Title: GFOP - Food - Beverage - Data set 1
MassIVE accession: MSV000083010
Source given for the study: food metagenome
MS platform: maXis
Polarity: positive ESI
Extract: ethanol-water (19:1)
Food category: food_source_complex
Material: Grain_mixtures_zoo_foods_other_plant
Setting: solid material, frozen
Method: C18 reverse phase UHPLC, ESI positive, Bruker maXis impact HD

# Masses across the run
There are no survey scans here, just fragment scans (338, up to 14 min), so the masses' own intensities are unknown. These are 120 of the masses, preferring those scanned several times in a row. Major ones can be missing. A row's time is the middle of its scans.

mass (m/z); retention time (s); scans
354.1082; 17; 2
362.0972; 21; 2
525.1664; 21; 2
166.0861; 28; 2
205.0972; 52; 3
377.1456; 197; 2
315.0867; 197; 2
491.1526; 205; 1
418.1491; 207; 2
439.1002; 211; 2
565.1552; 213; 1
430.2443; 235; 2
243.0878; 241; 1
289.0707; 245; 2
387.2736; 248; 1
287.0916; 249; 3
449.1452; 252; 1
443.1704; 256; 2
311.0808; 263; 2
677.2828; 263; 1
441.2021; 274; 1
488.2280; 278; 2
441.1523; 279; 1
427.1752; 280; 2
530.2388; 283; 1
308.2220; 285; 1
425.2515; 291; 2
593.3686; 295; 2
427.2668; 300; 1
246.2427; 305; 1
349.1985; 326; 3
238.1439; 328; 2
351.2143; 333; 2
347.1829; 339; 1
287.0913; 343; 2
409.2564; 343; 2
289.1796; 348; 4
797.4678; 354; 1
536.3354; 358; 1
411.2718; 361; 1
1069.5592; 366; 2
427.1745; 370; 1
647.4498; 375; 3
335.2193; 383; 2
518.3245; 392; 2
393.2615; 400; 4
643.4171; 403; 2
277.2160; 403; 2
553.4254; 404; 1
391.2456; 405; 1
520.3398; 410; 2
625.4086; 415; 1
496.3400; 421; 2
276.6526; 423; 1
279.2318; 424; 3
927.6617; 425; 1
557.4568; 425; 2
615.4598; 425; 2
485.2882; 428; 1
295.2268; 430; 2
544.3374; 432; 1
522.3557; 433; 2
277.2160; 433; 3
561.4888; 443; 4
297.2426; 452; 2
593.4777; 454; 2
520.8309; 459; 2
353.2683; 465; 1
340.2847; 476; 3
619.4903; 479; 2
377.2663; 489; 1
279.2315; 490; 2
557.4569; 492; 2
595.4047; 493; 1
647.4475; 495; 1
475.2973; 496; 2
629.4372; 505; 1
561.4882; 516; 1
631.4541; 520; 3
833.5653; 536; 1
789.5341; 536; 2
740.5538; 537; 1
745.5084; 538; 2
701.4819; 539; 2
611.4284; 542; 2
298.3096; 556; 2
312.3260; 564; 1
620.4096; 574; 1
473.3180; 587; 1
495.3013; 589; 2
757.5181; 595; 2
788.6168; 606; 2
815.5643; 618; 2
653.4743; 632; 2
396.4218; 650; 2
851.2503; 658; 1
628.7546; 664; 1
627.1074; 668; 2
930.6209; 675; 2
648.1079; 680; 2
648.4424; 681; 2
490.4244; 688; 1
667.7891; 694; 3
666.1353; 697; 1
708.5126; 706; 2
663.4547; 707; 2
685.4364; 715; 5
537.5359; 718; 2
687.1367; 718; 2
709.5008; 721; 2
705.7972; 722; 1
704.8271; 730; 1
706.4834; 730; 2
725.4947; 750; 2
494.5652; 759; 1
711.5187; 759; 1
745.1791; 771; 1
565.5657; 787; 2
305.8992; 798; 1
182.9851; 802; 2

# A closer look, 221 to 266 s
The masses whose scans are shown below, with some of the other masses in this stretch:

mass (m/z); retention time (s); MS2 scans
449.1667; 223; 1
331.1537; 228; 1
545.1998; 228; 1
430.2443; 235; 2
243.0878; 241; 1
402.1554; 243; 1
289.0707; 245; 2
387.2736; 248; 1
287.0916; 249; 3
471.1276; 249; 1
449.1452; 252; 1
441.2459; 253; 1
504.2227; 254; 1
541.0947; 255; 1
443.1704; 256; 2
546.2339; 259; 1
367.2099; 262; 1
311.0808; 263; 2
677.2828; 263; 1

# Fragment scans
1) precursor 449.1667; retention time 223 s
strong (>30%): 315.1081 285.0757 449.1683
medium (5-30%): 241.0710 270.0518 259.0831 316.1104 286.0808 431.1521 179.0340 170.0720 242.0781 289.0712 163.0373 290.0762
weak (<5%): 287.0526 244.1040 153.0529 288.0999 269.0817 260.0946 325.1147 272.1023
Ranked ion formulas (unconfirmed): C20H25N4O8+, score 0.40.

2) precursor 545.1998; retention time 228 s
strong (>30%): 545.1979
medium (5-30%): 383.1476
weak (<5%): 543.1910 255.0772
Best ion formula, uncertain: C26H34NaO11+.
Peak assignments:
  383.1476 C20H24NaO6+ (C6H10O5 lost)

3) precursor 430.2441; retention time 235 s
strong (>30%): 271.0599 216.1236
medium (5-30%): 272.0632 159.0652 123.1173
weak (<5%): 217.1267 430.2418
Ion formula C21H36NO8+; adduct and structure open. A better scan would help confirm this. Much of the strong signal is not assigned to this ion.

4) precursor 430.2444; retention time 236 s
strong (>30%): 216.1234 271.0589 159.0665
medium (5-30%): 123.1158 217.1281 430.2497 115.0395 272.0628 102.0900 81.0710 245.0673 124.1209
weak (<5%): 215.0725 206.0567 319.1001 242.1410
Ranked ion formulas (unconfirmed): C22H32N5O4+, score 0.15. Low-mass fragments fit 159.0665 C8H7N4+, 115.0395 C5H7O3+.

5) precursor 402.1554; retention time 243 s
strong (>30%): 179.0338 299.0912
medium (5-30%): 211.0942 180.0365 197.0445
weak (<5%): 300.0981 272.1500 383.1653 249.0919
Best ion formula, uncertain: C21H24NO7+.
Peak assignments:
  179.0338 C9H7O4+
  197.0445 C9H9O5+
  299.0912 C17H15O5+ (C4H9NO2 lost)

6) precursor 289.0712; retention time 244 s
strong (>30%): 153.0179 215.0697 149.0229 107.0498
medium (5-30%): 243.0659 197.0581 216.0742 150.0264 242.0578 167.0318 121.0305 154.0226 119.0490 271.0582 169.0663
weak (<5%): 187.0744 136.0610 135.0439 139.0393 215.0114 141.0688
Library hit: Dihydrokaempferol; C15H12O6; [M+H]+; O=C1c2c(O)cc(O)cc2OC(c2ccc(O)cc2)C1O.
Peak assignments:
  107.0498 C7H7O+ (C8H6O5 lost)
  119.0490 C8H7O+ (C7H6O5 lost)
  135.0439 C8H7O2+ (C7H6O4 lost)
  139.0393 C7H7O3+ (C8H6O3 lost)
  149.0229 C8H5O3+ (C7H8O3 lost)
  153.0179 C7H5O4+ (C8H8O2 lost)
  215.0697 C13H11O3+ (C2H2O3 lost)
  243.0659 C14H11O4+ (CH2O2 lost)

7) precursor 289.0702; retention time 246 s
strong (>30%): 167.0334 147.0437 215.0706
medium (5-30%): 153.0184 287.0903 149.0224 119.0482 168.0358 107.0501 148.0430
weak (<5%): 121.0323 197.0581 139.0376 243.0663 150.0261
[M+H]+ of C15H12O6; a weak lead is Dihydrokaempferol, O=C1c2c(O)cc(O)cc2OC(c2ccc(O)cc2)C1O or something close to it.
Peak assignments:
  107.0501 C7H7O+ (C8H6O5 lost)
  147.0437 C9H7O2+ (C6H6O4 lost)
  153.0184 C7H5O4+ (C8H8O2 lost)
  167.0334 C8H7O4+ (C7H6O2 lost)
  215.0706 C13H11O3+ (C2H2O3 lost)
Ranked candidates for C15H12O6 [M+H]+:
  Dihydrokaempferol, O=C1c2c(O)cc(O)cc2OC(c2ccc(O)cc2)C1O, p=26%
  2-hydroxy-2,3-dihydrogenistein, O=C1c2c(O)cc(O)cc2OC(O)C1c1ccc(O)cc1, p=5%
  Maesopsin, O=C1c2c(O)cc(O)cc2OC1(O)Cc1ccc(O)cc1, p=3%
  something else, p=66%

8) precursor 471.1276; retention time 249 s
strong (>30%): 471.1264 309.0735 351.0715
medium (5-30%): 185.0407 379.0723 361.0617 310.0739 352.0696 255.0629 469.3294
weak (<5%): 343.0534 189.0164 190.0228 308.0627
Ranked ion formulas (unconfirmed): C16H29N2O10P2+, score 0.12.

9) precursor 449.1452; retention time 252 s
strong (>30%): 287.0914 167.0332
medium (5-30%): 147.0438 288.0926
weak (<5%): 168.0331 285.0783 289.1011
Likely formula C22H24O10 ([M+H]+, ion C22H25O10+). Likely class: Flavonoids.
Peak assignments:
  147.0438 C9H7O2+
  167.0332 C8H7O4+
  287.0914 C16H15O5+ (C6H10O5 lost)
Ranked candidates for C22H24O10 [M+H]+:
  Sakuranin, COc1cc2c(c(OC3OC(CO)C(O)C(O)C3O)c1)C(=O)CC(c1ccc(O)cc1)O2, p=35%
  COc1cc(O)c2c(c1)OC(c1ccc(OC3OC(CO)C(O)C(O)C3O)cc1)CC2=O, p=12%
  something else, p=53%

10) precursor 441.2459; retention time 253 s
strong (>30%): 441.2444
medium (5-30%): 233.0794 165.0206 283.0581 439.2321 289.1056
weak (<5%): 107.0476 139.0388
Ion formula C21H38NaO8+; adduct and structure open. A better scan would help confirm this.

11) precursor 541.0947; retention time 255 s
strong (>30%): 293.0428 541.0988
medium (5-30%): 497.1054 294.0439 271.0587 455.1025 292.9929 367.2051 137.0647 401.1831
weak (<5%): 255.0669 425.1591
[M+Na]+ of C24H22O13; probably Malonylgenistin, O=C(O)CC(=O)OCC1OC(Oc2cc(O)c3c(=O)c(-c4ccc(O)cc4)coc3c2)C(O)C(O)C1O or a near isomer.
Peak assignments:
  271.0587 C13H12NaO5+
  293.0428 C15H10NaO5+
  497.1054 C23H22NaO11+ (CO2 lost)
  541.0988 C24H22NaO13+ (precursor)
Ranked candidates for C24H22O13 [M+Na]+:
  Malonylgenistin, O=C(O)CC(=O)OCC1OC(Oc2cc(O)c3c(=O)c(-c4ccc(O)cc4)coc3c2)C(O)C(O)C1O, p=22%
  O=C(O)CC(=O)OCC1OC(Oc2cc(O)c3c(=O)cc(-c4ccc(O)cc4)oc3c2)C(O)C(O)C1O, p=16%
  something else, p=62%

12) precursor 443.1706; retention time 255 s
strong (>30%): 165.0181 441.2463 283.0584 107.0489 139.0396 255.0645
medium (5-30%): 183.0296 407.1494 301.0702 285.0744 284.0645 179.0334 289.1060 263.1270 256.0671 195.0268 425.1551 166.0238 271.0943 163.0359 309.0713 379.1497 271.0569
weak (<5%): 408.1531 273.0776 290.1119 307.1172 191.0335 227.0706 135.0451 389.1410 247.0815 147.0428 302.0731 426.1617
Likely formula C24H26O8 ([M+H]+, ion C24H27O8+).
Peak assignments:
  107.0489 C7H7O+
  135.0451 C8H7O2+
  139.0396 C7H7O3+
  165.0181 C8H5O4+
  179.0334 C9H7O4+
  183.0296 C8H7O5+
  191.0335 C10H7O4+
  227.0706 C14H11O3+
  255.0645 C15H11O4+ (C9H16O4 lost)
  263.1270 C15H19O4+ (C9H8O4 lost)
  301.0702 C16H13O6+ (C8H14O2 lost)
  307.1172 C16H19O6+ (C8H8O2 lost)
  407.1494 C24H23O6+ (2 H2O lost)

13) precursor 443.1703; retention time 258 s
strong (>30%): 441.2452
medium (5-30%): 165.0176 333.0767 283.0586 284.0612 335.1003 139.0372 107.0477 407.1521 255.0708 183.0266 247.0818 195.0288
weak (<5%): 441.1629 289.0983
Ion formula C24H27O8+; adduct and structure open. A better scan would help confirm this. Much of the strong signal is not assigned to this ion.

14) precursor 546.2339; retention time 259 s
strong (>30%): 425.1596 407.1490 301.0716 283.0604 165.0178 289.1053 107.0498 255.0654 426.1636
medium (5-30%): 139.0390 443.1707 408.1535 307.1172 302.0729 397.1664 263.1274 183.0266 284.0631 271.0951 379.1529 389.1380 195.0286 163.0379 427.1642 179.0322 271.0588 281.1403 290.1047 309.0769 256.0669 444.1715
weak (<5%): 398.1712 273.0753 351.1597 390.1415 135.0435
Best ion formula, uncertain: C28H36NO10+.
Peak assignments:
  107.0498 C7H7O+
  135.0435 C8H7O2+
  139.0390 C7H7O3+
  165.0178 C8H5O4+
  195.0286 C9H7O5+
  255.0654 C15H11O4+
  263.1274 C15H19O4+
  273.0753 C15H13O5+
  283.0604 C16H11O5+
  301.0716 C16H13O6+
  307.1172 C16H19O6+
  309.0769 C18H13O5+
  351.1597 C22H23O4+ (C6H13NO6 lost)
  379.1529 C23H23O5+ (C5H13NO5 lost)
  397.1664 C23H25O6+ (C5H11NO4 lost)
  425.1596 C24H25O7+ (C4H11NO3 lost)
  443.1707 C24H27O8+ (C4H9NO2 lost)

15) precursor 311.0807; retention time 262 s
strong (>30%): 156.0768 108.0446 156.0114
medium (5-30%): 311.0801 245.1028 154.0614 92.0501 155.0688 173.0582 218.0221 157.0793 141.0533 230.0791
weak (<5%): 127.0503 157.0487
Likely Sulfadimethoxine, COc1cc(NS(=O)(=O)c2ccc(N)cc2)nc(OC)n1 (C12H14N4O4S, [M+H]+). Likely class: Benzene and substituted derivatives.
Peak assignments:
  92.0501 C6H6N+
  108.0446 C6H6NO+
  154.0614 C6H8N3O2+ (C6H7NO2S lost)
  156.0114 C6H6NO2S+ (C6H9N3O2 lost)
  156.0768 C6H10N3O2+ (C6H5NO2S lost)
  245.1028 C12H13N4O2+ (H2O2S lost)
  311.0801 C12H15N4O4S+ (precursor)
Ranked candidates for C12H14N4O4S [M+H]+:
  Sulfadimethoxine, COc1cc(NS(=O)(=O)c2ccc(N)cc2)nc(OC)n1, p=79%
  sulphamoprine, COc1cc(OC)nc(NS(=O)(=O)c2ccc(N)cc2)n1, p=9%
  Sulfadoxine, COc1ncnc(NS(=O)(=O)c2ccc(N)cc2)c1OC, p=5%
  something else, p=7%

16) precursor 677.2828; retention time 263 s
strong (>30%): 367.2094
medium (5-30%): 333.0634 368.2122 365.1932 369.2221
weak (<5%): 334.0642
Likely formula C35H40N4O10 ([M+H]+, ion C35H41N4O10+). A better scan would help confirm this.
Peak assignments:
  365.1932 C15H29N2O8+
  367.2094 C15H31N2O8+

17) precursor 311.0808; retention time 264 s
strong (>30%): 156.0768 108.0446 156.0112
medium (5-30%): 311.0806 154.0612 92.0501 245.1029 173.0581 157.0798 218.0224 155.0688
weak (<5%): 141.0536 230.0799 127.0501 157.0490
Likely Sulfadimethoxine, COc1cc(NS(=O)(=O)c2ccc(N)cc2)nc(OC)n1 (C12H14N4O4S, [M+H]+).
Peak assignments:
  92.0501 C6H6N+
  108.0446 C6H6NO+
  154.0612 C6H8N3O2+ (C6H7NO2S lost)
  156.0112 C6H6NO2S+ (C6H9N3O2 lost)
  156.0768 C6H10N3O2+ (C6H5NO2S lost)
  218.0224 C6H8N3O4S+ (C6H7N lost)
  245.1029 C12H13N4O2+ (H2O2S lost)
  311.0806 C12H15N4O4S+ (precursor)
Ranked candidates for C12H14N4O4S [M+H]+:
  Sulfadimethoxine, COc1cc(NS(=O)(=O)c2ccc(N)cc2)nc(OC)n1, p=79%
  sulphamoprine, COc1cc(OC)nc(NS(=O)(=O)c2ccc(N)cc2)n1, p=9%
  Sulfadoxine, COc1ncnc(NS(=O)(=O)c2ccc(N)cc2)c1OC, p=5%
  something else, p=7%

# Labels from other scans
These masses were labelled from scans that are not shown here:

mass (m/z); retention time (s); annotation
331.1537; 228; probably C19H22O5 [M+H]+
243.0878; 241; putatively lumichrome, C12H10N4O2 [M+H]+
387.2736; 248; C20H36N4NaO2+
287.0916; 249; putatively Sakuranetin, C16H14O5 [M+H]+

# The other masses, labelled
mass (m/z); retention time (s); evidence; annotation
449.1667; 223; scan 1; unassigned
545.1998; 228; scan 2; tentatively C26H34NaO11+
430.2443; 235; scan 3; probably C21H36NO8+ (the spectrum may be mixed)
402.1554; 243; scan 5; tentatively C21H24NO7+
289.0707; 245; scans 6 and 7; putatively Dihydrokaempferol, C15H12O6 [M+H]+
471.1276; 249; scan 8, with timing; probably [M+Na]+ of the molecule that gives 449.1452 (C22H24O10)
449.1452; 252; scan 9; probably C22H24O10 [M+H]+
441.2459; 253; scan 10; probably C21H38NaO8+
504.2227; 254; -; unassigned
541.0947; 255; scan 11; likely Malonylgenistin or an isomer, C24H22O13 [M+Na]+
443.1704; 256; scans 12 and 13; probably C24H26O8 [M+H]+
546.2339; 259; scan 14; tentatively C28H36NO10+
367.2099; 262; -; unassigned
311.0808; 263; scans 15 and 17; likely Sulfadimethoxine, C12H14N4O4S [M+H]+, often an added standard
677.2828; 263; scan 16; probably C35H40N4O10 [M+H]+

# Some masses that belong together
- At 252 s, 2 masses probably come from one molecule, C22H24O10: 449.1452 [M+H]+ and 471.1276 [M+Na]+.